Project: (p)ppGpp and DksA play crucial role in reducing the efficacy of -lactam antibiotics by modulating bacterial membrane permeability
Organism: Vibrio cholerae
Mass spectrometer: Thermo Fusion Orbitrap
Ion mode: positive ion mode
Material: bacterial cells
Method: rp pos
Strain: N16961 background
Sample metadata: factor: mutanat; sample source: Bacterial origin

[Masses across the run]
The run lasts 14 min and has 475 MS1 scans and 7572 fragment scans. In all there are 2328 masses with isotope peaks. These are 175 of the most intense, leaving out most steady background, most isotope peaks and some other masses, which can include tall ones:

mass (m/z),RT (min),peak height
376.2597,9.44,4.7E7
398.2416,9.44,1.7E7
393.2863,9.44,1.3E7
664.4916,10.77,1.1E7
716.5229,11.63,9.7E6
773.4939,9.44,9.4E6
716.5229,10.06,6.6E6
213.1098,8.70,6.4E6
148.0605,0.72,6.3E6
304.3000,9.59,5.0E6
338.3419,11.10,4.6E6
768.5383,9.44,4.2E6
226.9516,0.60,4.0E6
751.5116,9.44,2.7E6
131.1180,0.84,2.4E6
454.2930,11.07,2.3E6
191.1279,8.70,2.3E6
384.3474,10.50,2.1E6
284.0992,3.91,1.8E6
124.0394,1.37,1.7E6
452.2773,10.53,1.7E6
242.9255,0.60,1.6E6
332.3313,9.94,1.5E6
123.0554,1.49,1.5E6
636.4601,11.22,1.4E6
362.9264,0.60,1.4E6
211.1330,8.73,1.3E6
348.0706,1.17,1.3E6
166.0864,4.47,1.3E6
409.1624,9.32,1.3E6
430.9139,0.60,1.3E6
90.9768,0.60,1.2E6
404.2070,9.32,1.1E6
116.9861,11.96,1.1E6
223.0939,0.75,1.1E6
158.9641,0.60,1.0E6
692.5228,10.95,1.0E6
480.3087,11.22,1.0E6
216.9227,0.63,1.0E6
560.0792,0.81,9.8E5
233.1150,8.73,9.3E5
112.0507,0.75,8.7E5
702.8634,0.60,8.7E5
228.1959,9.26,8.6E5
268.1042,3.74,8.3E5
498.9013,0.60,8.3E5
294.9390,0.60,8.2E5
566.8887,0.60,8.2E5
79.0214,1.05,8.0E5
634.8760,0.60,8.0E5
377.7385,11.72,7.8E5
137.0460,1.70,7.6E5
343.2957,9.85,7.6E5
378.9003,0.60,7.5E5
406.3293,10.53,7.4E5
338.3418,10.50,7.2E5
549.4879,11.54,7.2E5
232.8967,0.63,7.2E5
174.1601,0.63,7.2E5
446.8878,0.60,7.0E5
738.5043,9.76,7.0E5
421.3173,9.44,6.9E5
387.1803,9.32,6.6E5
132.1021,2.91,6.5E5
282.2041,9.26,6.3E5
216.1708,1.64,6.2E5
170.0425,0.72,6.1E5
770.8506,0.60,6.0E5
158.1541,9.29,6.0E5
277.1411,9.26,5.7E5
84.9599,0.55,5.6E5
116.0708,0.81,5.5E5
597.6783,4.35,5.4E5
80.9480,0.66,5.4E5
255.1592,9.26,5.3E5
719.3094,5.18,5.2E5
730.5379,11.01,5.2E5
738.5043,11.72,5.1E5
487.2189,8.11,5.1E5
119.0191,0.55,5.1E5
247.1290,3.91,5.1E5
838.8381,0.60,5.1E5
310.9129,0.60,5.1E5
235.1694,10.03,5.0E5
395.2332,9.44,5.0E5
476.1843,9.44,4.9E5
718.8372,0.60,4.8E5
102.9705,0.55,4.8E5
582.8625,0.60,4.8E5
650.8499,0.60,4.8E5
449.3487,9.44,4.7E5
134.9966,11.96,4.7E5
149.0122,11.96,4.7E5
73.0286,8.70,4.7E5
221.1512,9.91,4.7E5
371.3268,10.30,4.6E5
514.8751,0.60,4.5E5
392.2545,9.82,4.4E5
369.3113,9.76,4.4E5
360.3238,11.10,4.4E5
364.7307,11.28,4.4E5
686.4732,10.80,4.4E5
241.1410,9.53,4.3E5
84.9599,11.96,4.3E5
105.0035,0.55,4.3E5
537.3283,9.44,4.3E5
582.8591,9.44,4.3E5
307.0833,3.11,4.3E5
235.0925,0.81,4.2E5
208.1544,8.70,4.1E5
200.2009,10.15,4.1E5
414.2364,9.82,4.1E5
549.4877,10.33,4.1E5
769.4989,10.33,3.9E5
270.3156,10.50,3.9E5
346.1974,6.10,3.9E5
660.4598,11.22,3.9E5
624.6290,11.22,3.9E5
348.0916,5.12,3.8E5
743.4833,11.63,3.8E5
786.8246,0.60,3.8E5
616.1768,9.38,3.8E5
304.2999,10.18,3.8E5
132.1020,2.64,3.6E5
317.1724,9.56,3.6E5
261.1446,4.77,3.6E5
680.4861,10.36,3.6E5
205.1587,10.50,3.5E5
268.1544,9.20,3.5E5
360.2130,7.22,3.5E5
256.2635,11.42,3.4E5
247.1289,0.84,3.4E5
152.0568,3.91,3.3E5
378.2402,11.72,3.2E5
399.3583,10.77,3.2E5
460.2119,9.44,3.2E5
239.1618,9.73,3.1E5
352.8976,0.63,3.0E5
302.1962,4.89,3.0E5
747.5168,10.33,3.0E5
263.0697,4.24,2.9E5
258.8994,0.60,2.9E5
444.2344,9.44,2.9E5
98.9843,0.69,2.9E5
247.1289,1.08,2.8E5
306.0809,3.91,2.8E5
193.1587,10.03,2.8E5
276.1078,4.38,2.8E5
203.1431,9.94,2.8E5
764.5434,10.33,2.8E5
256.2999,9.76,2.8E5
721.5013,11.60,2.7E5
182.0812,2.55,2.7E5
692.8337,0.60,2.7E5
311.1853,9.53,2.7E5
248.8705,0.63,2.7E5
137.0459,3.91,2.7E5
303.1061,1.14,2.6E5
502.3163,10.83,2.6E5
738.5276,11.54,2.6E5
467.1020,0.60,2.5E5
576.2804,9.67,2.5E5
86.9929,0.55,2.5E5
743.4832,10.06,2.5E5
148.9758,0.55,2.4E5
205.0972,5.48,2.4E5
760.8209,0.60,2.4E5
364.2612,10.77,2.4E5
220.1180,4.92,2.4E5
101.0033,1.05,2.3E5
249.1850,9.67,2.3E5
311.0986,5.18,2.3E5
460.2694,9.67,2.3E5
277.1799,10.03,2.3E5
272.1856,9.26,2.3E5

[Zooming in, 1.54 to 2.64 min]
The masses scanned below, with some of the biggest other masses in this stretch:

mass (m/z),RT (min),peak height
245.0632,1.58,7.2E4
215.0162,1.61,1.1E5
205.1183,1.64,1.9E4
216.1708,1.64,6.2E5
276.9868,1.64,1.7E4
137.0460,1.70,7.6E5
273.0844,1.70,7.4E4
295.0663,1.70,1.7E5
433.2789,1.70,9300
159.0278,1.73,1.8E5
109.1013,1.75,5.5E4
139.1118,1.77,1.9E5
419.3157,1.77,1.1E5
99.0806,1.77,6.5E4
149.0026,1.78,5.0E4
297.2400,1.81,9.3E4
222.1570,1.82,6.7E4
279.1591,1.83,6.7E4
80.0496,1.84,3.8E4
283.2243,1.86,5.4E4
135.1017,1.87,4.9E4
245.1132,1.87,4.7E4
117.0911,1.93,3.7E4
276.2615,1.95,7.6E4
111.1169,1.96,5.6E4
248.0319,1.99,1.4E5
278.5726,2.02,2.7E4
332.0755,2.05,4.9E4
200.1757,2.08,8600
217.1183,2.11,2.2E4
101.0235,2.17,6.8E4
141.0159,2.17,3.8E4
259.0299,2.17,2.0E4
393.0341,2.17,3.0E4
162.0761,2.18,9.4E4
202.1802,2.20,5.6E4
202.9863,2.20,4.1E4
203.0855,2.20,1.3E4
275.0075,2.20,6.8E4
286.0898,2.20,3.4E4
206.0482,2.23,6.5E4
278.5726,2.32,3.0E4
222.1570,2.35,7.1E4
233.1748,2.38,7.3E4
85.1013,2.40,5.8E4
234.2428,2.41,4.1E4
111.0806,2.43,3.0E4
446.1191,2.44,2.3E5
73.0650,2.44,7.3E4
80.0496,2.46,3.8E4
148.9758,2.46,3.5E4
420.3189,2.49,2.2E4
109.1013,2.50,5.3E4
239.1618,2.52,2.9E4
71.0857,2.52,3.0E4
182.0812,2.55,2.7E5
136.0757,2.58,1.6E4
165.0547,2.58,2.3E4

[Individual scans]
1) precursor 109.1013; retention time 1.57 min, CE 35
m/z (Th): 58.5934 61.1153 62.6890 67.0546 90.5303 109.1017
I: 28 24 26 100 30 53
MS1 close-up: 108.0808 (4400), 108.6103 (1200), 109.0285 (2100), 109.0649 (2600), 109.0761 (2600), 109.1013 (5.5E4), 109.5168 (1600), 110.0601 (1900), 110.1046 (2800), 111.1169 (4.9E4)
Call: Ion formula C8H13+; adduct and structure open. This scan alone may not settle the call.

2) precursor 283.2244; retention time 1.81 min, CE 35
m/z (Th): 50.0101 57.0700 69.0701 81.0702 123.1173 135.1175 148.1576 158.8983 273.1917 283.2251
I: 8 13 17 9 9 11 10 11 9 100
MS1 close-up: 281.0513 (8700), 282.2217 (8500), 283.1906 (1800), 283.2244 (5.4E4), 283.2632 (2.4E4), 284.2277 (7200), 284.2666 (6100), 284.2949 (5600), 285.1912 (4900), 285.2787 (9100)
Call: Ion C15H32NaO3+, likely [M+Na]+ of C15H32O3; structure open. Confidence 0.90. Likely class: Organooxygen compounds. This ion alone may not settle the call.
Fragment ions:
- m/z 57.0700 C4H9+
- m/z 69.0701 C5H9+
- m/z 81.0702 C6H9+
- m/z 123.1173 C9H15+
- m/z 135.1175 C10H15+
- m/z 283.2251 C15H32NaO3+ precursor

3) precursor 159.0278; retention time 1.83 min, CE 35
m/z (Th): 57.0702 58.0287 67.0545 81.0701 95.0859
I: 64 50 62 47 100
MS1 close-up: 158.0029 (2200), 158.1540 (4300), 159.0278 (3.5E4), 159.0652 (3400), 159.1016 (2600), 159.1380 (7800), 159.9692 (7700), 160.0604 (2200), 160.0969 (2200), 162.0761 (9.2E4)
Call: Ion formula C5H4N4NaO+; adduct and structure open. This ion alone may not settle the call. Much of the strong signal is not assigned to this ion.

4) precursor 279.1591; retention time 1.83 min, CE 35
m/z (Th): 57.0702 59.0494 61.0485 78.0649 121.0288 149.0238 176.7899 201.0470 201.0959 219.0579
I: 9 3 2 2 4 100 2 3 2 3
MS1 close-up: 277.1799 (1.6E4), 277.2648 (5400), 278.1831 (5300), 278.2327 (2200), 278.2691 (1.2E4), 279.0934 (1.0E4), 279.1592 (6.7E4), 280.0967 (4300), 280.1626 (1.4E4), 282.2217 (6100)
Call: [M+H]+ of C16H22O4; probably Dibutyl phthalate, CCCCOC(=O)c1ccccc1C(=O)OCCCC or a near isomer. Confidence 0.82. Likely class: Benzene and substituted derivatives.
Fragment ions:
- m/z 57.0702 C4H9+
- m/z 121.0288 C7H5O2+
- m/z 149.0238 C8H5O3+

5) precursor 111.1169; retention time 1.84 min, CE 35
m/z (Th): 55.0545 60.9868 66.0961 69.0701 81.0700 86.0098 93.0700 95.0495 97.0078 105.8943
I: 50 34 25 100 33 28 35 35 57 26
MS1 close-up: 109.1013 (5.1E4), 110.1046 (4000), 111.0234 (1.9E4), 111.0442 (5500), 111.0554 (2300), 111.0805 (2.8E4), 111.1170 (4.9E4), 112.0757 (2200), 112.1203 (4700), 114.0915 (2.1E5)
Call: Ion formula C8H15+; adduct and structure open. The spectrum may be mixed.

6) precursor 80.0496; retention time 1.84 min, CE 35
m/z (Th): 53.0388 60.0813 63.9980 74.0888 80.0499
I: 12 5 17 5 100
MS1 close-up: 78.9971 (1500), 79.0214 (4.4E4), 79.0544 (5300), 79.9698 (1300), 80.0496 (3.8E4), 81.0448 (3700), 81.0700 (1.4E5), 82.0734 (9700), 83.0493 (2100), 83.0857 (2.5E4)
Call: Best ion formula, uncertain: C5H6N+.

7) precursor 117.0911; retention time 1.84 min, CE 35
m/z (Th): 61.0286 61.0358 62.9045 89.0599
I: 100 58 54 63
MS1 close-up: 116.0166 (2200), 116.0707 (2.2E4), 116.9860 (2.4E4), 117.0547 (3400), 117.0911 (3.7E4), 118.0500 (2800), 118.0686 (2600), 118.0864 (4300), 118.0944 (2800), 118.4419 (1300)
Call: Ion C6H13O2+, likely [M+H]+ of C6H12O2; structure open. Confidence 0.76.
Fragment ions:
- m/z 61.0286 C2H5O2+ loss of C4H8
- m/z 89.0599 C4H9O2+ loss of C2H4
Chance of each structure for C6H12O2 [M+H]+:
- Butyl acetate, CCCCOC(C)=O 0.41
- Sec-Butyl acetate, CCC(C)OC(C)=O 0.17
- Tert-Butyl acetate, CC(=O)OC(C)(C)C 0.06
- 1,1-Diethoxyethene, C=C(OCC)OCC 0.04
- none of these 0.32

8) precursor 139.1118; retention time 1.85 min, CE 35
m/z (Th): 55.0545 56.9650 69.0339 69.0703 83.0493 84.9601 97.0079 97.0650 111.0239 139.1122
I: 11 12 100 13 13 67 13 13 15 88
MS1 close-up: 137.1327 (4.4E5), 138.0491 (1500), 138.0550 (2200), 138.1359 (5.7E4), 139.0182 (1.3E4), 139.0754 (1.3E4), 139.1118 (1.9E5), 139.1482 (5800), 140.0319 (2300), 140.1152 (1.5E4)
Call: Ion C9H15O+, likely [M+H]+ of C9H14O; structure open. Confidence 0.84. Likely class: Organooxygen compounds.
Fragment ions:
- m/z 55.0545 C4H7+ loss of C5H8O
- m/z 69.0339 C4H5O+ loss of C5H10
- m/z 69.0703 C5H9+ loss of C4H6O
- m/z 83.0493 C5H7O+ loss of C4H8
- m/z 97.0650 C6H9O+ loss of C3H6
- m/z 139.1122 C9H15O+ precursor
Chance of each structure for C9H14O [M+H]+:
- Isophorone, CC1=CC(=O)CC(C)(C)C1 0.49
- 3,4,5-trimethylcyclohex-2-en-1-one, CC1=CC(=O)CC(C)C1C 0.09
- 3,5-dimethylcyclohept-2-en-1-one, CC1=CC(=O)CCC(C)C1 0.05
- 5-ethyl-3-methylcyclohex-2-en-1-one, CCC1CC(=O)C=C(C)C1 0.05
- none of these 0.32

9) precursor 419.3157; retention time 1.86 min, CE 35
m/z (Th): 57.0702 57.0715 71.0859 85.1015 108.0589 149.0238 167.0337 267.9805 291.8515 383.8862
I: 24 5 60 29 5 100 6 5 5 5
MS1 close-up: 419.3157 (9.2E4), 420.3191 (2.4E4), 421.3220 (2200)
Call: Candidate ion formulas, none certain: C26H43O4+ 0.85. If right, neutral C26H42O4, [M+H]+. Assuming C26H43O4+: assigned product ions: 167.0337 C8H7O4+, 149.0238 C8H5O3+, 85.1015 C6H13+, 71.0859 C5H11+, 57.0702 C4H9+. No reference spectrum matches.

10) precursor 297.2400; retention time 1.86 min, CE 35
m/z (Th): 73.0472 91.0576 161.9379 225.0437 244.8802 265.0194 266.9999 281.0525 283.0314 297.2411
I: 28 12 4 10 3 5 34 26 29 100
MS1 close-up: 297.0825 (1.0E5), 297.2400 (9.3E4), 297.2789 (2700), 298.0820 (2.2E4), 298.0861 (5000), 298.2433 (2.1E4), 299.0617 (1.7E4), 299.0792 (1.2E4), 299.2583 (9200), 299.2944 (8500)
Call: Ion formula C16H34NaO3+; adduct and structure open. This ion alone may not settle the call. Much of the strong signal is not assigned to this ion. The spectrum may be mixed.

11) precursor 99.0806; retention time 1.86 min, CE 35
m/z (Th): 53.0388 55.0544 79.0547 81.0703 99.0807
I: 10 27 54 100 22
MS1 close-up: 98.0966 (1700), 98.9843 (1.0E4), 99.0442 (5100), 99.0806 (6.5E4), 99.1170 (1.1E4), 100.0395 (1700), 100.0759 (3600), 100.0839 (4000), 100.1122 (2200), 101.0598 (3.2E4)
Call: Ion C6H11O+, likely [M+H]+ of C6H10O; structure open. Confidence 0.78.
Fragment ions:
- m/z 53.0388 C4H5+ loss of C2H6O
- m/z 55.0544 C4H7+ loss of C2H4O
- m/z 81.0703 C6H9+ loss of H2O
- m/z 99.0807 C6H11O+ precursor
Chance of each structure for C6H10O [M+H]+:
- Cyclohexanone, O=C1CCCCC1 0.21
- 3-methylcyclopentanone, CC1CCC(=O)C1 0.08
- 4-hexen-3-one, CC=CC(=O)CC 0.07
- none of these 0.64

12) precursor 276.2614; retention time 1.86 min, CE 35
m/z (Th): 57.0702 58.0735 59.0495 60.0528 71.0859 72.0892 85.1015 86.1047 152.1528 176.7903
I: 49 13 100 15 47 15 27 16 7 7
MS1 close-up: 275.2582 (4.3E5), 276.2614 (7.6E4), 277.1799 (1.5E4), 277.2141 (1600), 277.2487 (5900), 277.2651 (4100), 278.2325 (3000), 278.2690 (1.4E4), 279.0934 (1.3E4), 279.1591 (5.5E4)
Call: Ion C16H35O3+, likely [M+H]+ of C16H34O3; structure open. What was isolated is the M+1 isotope of that ion. Confidence 0.92.

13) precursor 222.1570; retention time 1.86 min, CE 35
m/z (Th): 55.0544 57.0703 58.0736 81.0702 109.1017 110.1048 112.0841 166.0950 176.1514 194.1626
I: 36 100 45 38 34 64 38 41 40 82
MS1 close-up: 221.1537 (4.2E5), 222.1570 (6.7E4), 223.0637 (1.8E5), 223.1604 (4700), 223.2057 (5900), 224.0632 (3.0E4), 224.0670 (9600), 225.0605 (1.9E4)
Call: Ion formula C14H21O2+; adduct and structure open. What was isolated is the M+1 isotope of that ion.

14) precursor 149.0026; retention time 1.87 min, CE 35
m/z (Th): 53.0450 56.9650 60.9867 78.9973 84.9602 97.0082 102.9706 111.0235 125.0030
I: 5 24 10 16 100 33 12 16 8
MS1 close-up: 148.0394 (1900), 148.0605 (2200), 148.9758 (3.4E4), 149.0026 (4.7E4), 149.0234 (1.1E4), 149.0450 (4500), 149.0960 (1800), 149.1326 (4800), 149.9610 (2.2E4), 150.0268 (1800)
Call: Likely calcium adduct ion: CaC5H5N2O+. Confidence 0.70. The spectrum may be mixed.

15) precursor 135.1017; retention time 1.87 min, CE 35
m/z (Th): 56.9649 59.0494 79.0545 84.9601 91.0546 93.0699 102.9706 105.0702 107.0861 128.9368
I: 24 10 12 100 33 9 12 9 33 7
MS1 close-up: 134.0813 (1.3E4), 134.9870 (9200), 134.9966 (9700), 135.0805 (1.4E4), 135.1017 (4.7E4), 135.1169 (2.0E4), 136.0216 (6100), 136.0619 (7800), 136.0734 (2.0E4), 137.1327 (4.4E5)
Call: Best ion formula, uncertain: C6H15O3+. Much of the strong signal is not assigned to this ion. The spectrum may be mixed.

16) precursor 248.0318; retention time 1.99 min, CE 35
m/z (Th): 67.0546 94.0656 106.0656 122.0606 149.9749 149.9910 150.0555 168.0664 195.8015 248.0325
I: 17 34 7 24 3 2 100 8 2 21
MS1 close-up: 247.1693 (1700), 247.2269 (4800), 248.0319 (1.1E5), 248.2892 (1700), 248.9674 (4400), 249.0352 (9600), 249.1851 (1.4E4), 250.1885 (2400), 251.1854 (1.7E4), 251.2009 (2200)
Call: C8H10NO6P, seen as [M+H]+. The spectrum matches Pyridoxal 5'-phosphate, Cc1ncc(COP(=O)(O)O)c(C=O)c1O (MSI level 2).
Fragment ions:
- m/z 67.0546 C5H7+
- m/z 94.0656 C6H8N+
- m/z 106.0656 C7H8N+
- m/z 122.0606 C7H8NO+
- m/z 150.0555 C8H8NO2+ from *Cc1cnc(C)c(O)c1C=O
- m/z 168.0664 C8H10NO3+ from *OCc1cnc(C)c(O)c1C=O
- m/z 248.0325 C8H11NO6P+ precursor

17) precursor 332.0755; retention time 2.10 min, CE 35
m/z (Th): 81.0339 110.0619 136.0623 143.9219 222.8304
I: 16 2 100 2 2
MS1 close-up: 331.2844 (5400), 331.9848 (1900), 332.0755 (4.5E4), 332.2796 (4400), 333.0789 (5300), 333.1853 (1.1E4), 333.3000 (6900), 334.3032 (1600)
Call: [M+H]+ of C10H14N5O6P; a weak lead is Deoxyadenosine monophosphate, Nc1ncnc2c1ncn2C1CC(O)C(COP(=O)(O)O)O1 or something close to it. Confidence 0.61.
Fragment ions:
- m/z 81.0339 C5H5O+
- m/z 136.0623 C5H6N5+
Chance of each structure for C10H14N5O6P [M+H]+:
- Deoxyadenosine monophosphate, Nc1ncnc2c1ncn2C1CC(O)C(COP(=O)(O)O)O1 0.48
- Nc1ncnc2c1ncn2C1CC(OP(=O)(O)O)C(CO)O1 0.06
- none of these 0.46

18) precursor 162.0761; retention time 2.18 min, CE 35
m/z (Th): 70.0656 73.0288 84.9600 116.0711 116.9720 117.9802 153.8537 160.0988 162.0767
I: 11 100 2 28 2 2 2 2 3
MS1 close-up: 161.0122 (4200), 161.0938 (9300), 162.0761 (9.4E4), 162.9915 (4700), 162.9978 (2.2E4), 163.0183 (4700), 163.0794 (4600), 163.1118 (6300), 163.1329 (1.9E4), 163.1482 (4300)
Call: Ion formula C6H12NO4+; adduct and structure open. Confidence 0.99.
Fragment ions:
- m/z 70.0656 C4H8N+ loss of C2H4O4
- m/z 73.0288 C3H5O2+ loss of C3H7NO2
- m/z 116.0711 C5H10NO2+ loss of CH2O2
- m/z 162.0767 C6H12NO4+ precursor

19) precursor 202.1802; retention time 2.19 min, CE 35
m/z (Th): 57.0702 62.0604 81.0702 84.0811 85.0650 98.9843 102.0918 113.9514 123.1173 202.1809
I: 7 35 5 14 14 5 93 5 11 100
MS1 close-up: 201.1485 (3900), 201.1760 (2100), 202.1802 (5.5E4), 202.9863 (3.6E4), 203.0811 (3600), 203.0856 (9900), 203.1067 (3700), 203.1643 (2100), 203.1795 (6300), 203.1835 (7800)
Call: [M+H]+ of 4-Hydroxy-1-(2-hydroxyethyl)-2,2,6,6-tetramethylpiperidine (C11H23NO2); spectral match. CC1(C)CC(O)CC(C)(C)N1CCO Regioisomers cannot be ruled out by MS2.
Fragment ions:
- m/z 57.0702 C4H9+
- m/z 62.0604 C2H8NO+
- m/z 81.0702 C6H9+
- m/z 84.0811 C5H10N+ tetrahydropyridinium (piperidine type)
- m/z 85.0650 C5H9O+
- m/z 102.0918 C5H12NO+
- m/z 123.1173 C9H15+
- m/z 202.1809 C11H24NO2+ precursor

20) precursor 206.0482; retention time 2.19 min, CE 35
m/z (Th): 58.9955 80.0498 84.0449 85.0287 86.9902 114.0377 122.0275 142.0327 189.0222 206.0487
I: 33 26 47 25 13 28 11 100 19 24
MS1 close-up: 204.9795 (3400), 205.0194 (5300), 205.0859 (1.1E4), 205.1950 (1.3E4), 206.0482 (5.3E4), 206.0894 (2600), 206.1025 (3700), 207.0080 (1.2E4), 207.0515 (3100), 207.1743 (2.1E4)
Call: Ion C7H12NO4S+, likely [M+H]+ of C7H11NO4S; structure open. Confidence 0.90.
Fragment ions:
- m/z 58.9955 C2H3S+
- m/z 80.0498 C5H6N+
- m/z 84.0449 C4H6NO+
- m/z 85.0287 C4H5O2+
- m/z 86.9902 C3H3OS+
- m/z 114.0377 C5H8NS+ loss of C2H4O4
- m/z 122.0275 C3H8NO2S+ loss of C4H4O2
- m/z 142.0327 C6H8NOS+ loss of CH2O2 + H2O
- m/z 189.0222 C7H9O4S+ loss of NH3
- m/z 206.0487 C7H12NO4S+ precursor
Chance of each structure for C7H11NO4S [M+H]+:
- 4-[[(1R)-1-carboxy-2-sulfanylethyl]amino]but-2-enoic acid, O=C(O)C=CCNC(CS)C(=O)O 0.17
- O=C(O)CCC1NC(C(=O)O)CS1 (in silico) 0.13
- 4-[(2R)-2-amino-2-carboxyethyl]sulfanylbut-2-enoic acid, NC(CSCC=CC(=O)O)C(=O)O 0.04
- none of these 0.66

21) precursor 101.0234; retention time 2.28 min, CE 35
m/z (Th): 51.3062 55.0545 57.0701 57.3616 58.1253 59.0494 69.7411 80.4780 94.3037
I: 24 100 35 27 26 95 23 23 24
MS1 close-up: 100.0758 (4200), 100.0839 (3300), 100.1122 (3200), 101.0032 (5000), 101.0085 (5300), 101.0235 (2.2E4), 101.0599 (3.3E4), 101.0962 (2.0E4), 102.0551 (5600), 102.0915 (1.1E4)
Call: Ion formula C4H5O3+; adduct and structure open. This scan alone may not settle the call. Much of the strong signal is not assigned to this ion. The spectrum may be mixed.

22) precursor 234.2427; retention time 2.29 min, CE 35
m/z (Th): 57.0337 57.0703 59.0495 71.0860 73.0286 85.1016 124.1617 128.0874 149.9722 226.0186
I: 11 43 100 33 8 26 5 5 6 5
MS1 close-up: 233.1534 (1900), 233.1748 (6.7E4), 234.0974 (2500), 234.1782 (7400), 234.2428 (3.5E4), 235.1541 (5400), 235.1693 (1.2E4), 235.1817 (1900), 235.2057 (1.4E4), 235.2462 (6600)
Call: Ion C13H32NO2+, likely [M+NH4]+ of C13H28O2; structure open. Confidence 0.90. Likely class: Organooxygen compounds.
Fragment ions:
- m/z 57.0337 C3H5O+
- m/z 57.0703 C4H9+
- m/z 59.0495 C3H7O+
- m/z 71.0860 C5H11+
- m/z 85.1016 C6H13+

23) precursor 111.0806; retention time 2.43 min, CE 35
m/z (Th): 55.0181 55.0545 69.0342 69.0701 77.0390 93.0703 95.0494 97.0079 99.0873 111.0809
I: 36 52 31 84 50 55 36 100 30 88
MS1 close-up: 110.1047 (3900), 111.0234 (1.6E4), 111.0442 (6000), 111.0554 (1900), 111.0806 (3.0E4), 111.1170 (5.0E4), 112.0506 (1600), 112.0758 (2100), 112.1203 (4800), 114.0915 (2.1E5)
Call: Ion formula C7H11O+; adduct and structure open. Confidence 0.95. The spectrum may be mixed.
Fragment ions:
- m/z 55.0181 C3H3O+ loss of C4H8
- m/z 55.0545 C4H7+ loss of C3H4O
- m/z 69.0342 C4H5O+ loss of C3H6
- m/z 69.0701 C5H9+ loss of C2H2O
- m/z 77.0390 C6H5+
- m/z 93.0703 C7H9+ loss of H2O
- m/z 95.0494 C6H7O+ loss of CH4
- m/z 111.0809 C7H11O+ precursor
Chance of each structure for C7H10O [M+H]+:
- hepta-5,6-dien-2-one, C=C=CCCC(C)=O 0.05
- 3-methylhexa-3,5-dien-2-one, C=CC=C(C)C(C)=O 0.05
- hepta-3,5-dien-2-one, CC=CC=CC(C)=O 0.04
- 4-methylhexa-3,5-dien-2-one, C=CC(C)=CC(C)=O 0.04
- none of these 0.82

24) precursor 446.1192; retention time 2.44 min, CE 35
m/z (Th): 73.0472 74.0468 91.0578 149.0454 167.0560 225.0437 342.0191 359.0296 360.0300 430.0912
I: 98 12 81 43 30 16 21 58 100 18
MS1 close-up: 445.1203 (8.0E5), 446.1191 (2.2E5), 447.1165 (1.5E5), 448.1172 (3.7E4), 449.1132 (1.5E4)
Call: Reads as siloxane background ion. Confidence 0.95.

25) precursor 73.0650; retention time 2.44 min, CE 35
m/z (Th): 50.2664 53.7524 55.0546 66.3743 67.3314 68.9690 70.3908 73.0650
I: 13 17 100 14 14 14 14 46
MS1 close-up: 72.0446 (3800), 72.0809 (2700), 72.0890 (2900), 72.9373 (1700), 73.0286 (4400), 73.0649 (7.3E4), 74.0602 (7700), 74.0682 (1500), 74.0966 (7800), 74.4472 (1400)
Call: Ion formula C4H9O+; adduct and structure open. Confidence 0.99.
Fragment ions:
- m/z 55.0546 C4H7+ loss of H2O
- m/z 73.0650 C4H9O+ precursor
Chance of each structure for C4H8O [M+H]+:
- 2-methylpropanal, CC(C)C=O 0.14
- Butanone, CCC(C)=O 0.08
- Butanal, CCCC=O 0.04
- none of these 0.74

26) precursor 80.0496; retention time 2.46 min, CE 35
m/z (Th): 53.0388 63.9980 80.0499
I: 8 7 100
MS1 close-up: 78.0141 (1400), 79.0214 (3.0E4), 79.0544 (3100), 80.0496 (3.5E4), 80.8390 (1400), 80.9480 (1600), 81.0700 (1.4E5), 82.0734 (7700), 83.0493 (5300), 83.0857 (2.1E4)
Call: Best ion formula, uncertain: C5H6N+. Confidence 0.87.
Fragment ions:
- m/z 53.0388 C4H5+ loss of HCN
- m/z 80.0499 C5H6N+ precursor

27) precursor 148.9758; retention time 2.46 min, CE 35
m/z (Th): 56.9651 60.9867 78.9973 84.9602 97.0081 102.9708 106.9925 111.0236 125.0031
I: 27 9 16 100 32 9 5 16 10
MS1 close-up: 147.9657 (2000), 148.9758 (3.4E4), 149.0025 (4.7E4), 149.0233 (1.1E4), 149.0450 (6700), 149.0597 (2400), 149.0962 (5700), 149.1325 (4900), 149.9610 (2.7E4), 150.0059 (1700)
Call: Reads as inorganic or metal-containing ion. This scan alone may not settle the call. Confidence 0.78. The spectrum may be mixed.

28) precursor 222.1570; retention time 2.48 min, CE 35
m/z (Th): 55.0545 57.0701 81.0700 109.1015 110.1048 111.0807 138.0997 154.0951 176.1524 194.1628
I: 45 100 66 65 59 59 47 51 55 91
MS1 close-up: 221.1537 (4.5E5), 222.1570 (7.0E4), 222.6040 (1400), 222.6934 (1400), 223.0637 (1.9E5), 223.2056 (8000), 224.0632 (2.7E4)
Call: Ion formula C14H21O2+; adduct and structure open. What was isolated is the M+1 isotope of that ion.

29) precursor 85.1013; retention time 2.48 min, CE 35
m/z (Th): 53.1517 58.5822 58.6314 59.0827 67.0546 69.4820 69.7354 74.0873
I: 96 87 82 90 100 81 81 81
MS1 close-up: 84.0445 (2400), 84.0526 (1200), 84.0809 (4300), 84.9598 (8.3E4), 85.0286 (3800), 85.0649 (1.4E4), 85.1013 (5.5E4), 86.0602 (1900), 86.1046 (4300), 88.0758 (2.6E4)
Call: Ion formula C6H13+; adduct and structure open. Much of the strong signal is not assigned to this ion. The spectrum may be mixed.

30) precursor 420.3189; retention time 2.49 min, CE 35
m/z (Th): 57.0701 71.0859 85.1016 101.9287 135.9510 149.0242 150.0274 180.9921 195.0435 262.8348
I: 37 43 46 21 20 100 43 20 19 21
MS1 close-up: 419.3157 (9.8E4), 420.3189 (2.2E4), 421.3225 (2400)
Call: Ion formula C26H43O4+; adduct and structure open. What was isolated is the M+1 isotope of that ion.

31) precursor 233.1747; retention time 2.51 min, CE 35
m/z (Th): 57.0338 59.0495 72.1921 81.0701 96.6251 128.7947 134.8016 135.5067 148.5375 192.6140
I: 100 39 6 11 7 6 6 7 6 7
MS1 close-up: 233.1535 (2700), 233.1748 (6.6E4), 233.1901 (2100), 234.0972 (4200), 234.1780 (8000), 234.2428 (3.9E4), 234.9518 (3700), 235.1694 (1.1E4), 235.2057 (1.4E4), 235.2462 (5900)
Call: Ion formula C12H25O4+; adduct and structure open. Confidence 0.98.
Fragment ions:
- m/z 57.0338 C3H5O+
- m/z 59.0495 C3H7O+
- m/z 81.0701 C6H9+
Chance of each structure:
- C=CCOCC(C)OCC(C)OCC(C)O as [M+H]+ 0.05
- Tetrapropylene glycol, CC(O)COC(C)COC(C)COC(C)CO as [M+H-H2O]+ 0.05
- none of these 0.90

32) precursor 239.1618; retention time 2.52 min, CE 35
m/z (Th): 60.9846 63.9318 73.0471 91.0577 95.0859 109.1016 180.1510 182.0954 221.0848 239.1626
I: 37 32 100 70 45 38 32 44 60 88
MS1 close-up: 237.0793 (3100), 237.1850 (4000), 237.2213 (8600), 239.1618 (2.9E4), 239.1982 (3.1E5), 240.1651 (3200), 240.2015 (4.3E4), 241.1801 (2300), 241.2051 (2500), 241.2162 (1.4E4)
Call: Reads as siloxane background ion. Confidence 0.95. The spectrum may be mixed.

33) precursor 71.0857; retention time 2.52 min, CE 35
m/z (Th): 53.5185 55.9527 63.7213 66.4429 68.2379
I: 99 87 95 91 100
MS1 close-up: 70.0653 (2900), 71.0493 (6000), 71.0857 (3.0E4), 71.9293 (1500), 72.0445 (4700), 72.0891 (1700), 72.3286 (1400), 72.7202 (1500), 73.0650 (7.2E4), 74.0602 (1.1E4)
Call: Ion formula C5H11+; adduct and structure open. May be an in-source fragment. Much of the strong signal is not assigned to this ion.

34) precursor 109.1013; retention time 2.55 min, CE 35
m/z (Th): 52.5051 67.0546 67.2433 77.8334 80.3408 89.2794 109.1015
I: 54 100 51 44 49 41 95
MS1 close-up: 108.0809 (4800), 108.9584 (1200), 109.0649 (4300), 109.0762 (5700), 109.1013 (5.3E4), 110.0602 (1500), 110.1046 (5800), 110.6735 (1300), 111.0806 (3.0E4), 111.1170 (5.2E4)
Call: Ion formula C8H13+; adduct and structure open. This scan alone may not settle the call. Much of the strong signal is not assigned to this ion.

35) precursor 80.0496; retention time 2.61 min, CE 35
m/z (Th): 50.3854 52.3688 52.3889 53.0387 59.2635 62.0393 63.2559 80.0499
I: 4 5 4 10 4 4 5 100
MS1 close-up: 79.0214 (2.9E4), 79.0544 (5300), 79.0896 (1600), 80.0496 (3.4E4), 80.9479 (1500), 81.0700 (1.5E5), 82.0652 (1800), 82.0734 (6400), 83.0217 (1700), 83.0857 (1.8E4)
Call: Ion formula C5H6N+; adduct and structure open. This scan alone may not settle the call.

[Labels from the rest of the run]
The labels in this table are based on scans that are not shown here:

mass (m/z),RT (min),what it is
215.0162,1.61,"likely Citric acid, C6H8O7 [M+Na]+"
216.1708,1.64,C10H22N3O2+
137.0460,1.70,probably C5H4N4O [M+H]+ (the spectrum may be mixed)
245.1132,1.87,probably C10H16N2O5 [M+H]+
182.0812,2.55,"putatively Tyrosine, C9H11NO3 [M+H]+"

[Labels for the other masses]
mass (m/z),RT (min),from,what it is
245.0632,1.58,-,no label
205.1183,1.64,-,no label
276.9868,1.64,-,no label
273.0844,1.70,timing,probably [2M+H]+ of the molecule that gives 137.0460 (C5H4N4O)
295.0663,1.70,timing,probably [2M+Na]+ of the molecule that gives 137.0460 (C5H4N4O)
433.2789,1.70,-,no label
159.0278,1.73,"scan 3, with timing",probably [M+Na]+ of the molecule that gives 137.0460 (C5H4N4O)
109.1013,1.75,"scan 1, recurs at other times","probably C8H13+ (perhaps background, or a peak's tail)"
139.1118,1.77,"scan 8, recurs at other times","probably C9H14O [M+H]+ (perhaps background, or a peak's tail)"
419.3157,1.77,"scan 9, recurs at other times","no label (perhaps background, or a peak's tail)"
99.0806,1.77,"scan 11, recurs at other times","probably C6H10O [M+H]+ (perhaps background, or a peak's tail)"
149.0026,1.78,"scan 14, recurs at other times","probably a calcium adduct ion (perhaps background, or a peak's tail)"
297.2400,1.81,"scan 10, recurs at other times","probably C16H34NaO3+ (the spectrum may be mixed) (perhaps background, or a peak's tail)"
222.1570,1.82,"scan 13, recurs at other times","perhaps an isotope peak of C14H21O2+ (perhaps background, or a peak's tail)"
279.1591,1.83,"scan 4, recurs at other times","likely Dibutyl phthalate or an isomer, C16H22O4 [M+H]+, usually a lab contaminant (perhaps background, or a peak's tail)"
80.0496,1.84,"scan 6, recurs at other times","tentatively C5H6N+ (perhaps background, or a peak's tail)"
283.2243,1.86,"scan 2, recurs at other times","probably C15H32O3 [M+Na]+ (perhaps background, or a peak's tail)"
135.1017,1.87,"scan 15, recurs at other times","tentatively C6H15O3+ (the spectrum may be mixed) (perhaps background, or a peak's tail)"
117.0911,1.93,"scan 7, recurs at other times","probably C6H12O2 [M+H]+ (perhaps background, or a peak's tail)"
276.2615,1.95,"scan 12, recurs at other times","perhaps an isotope peak of C16H35O3+ (perhaps background, or a peak's tail)"
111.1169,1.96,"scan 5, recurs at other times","probably C8H15+ (the spectrum may be mixed) (perhaps background, or a peak's tail)"
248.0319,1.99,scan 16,"putatively Pyridoxal 5'-phosphate, C8H10NO6P [M+H]+"
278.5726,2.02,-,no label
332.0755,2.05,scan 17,"tentatively Deoxyadenosine monophosphate or an isomer, C10H14N5O6P [M+H]+"
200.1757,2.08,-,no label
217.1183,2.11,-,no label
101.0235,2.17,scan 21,probably C4H5O3+ (the spectrum may be mixed)
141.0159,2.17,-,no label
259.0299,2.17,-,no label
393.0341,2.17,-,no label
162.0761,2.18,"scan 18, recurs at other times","C6H12NO4+ (perhaps background, or a peak's tail)"
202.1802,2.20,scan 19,"putatively 4-Hydroxy-1-(2-hydroxyethyl)-2,2,6,6-tetramethylpiperidine, C11H23NO2 [M+H]+, usually a lab contaminant"
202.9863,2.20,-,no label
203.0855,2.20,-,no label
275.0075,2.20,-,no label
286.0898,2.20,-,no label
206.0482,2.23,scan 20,probably C7H11NO4S [M+H]+
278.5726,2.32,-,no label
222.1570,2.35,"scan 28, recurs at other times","perhaps an isotope peak of C14H21O2+ (perhaps background, or a peak's tail)"
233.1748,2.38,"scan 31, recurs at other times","C12H25O4+ (perhaps background, or a peak's tail)"
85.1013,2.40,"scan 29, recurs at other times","probably C6H13+ (the spectrum may be mixed) (perhaps background, or a peak's tail)"
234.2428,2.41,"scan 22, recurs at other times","probably C13H28O2 [M+NH4]+ (perhaps background, or a peak's tail)"
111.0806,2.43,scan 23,C7H11O+ (the spectrum may be mixed)
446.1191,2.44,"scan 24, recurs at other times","probably a siloxane background ion (perhaps background, or a peak's tail)"
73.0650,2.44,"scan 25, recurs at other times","C4H9O+ (perhaps background, or a peak's tail)"
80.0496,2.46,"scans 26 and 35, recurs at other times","tentatively C5H6N+ (perhaps background, or a peak's tail)"
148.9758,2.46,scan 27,probably an inorganic or metal-containing ion
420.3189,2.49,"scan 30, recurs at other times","perhaps an isotope peak of C26H43O4+ (perhaps background, or a peak's tail)"
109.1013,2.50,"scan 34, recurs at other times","probably C8H13+ (the spectrum may be mixed) (perhaps background, or a peak's tail)"
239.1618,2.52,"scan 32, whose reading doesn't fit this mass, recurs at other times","no label (perhaps background, or a peak's tail)"
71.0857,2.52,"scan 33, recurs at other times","probably C5H11+ (the spectrum may be mixed) (perhaps background, or a peak's tail)"
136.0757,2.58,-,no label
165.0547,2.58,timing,probably [M+H-NH3]+ of the molecule that gives 182.0812 (putatively Tyrosine)

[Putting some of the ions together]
- At 1.70 min, 4 masses probably come from one molecule, C5H4N4O: 137.0460 [M+H]+, 159.0278 [M+Na]+, 273.0844 [2M+H]+ and 295.0663 [2M+Na]+.
- At 2.55 min, 2 masses probably come from one molecule, putatively Tyrosine (C9H11NO3): 182.0812 [M+H]+ and 165.0547 [M+H-NH3]+.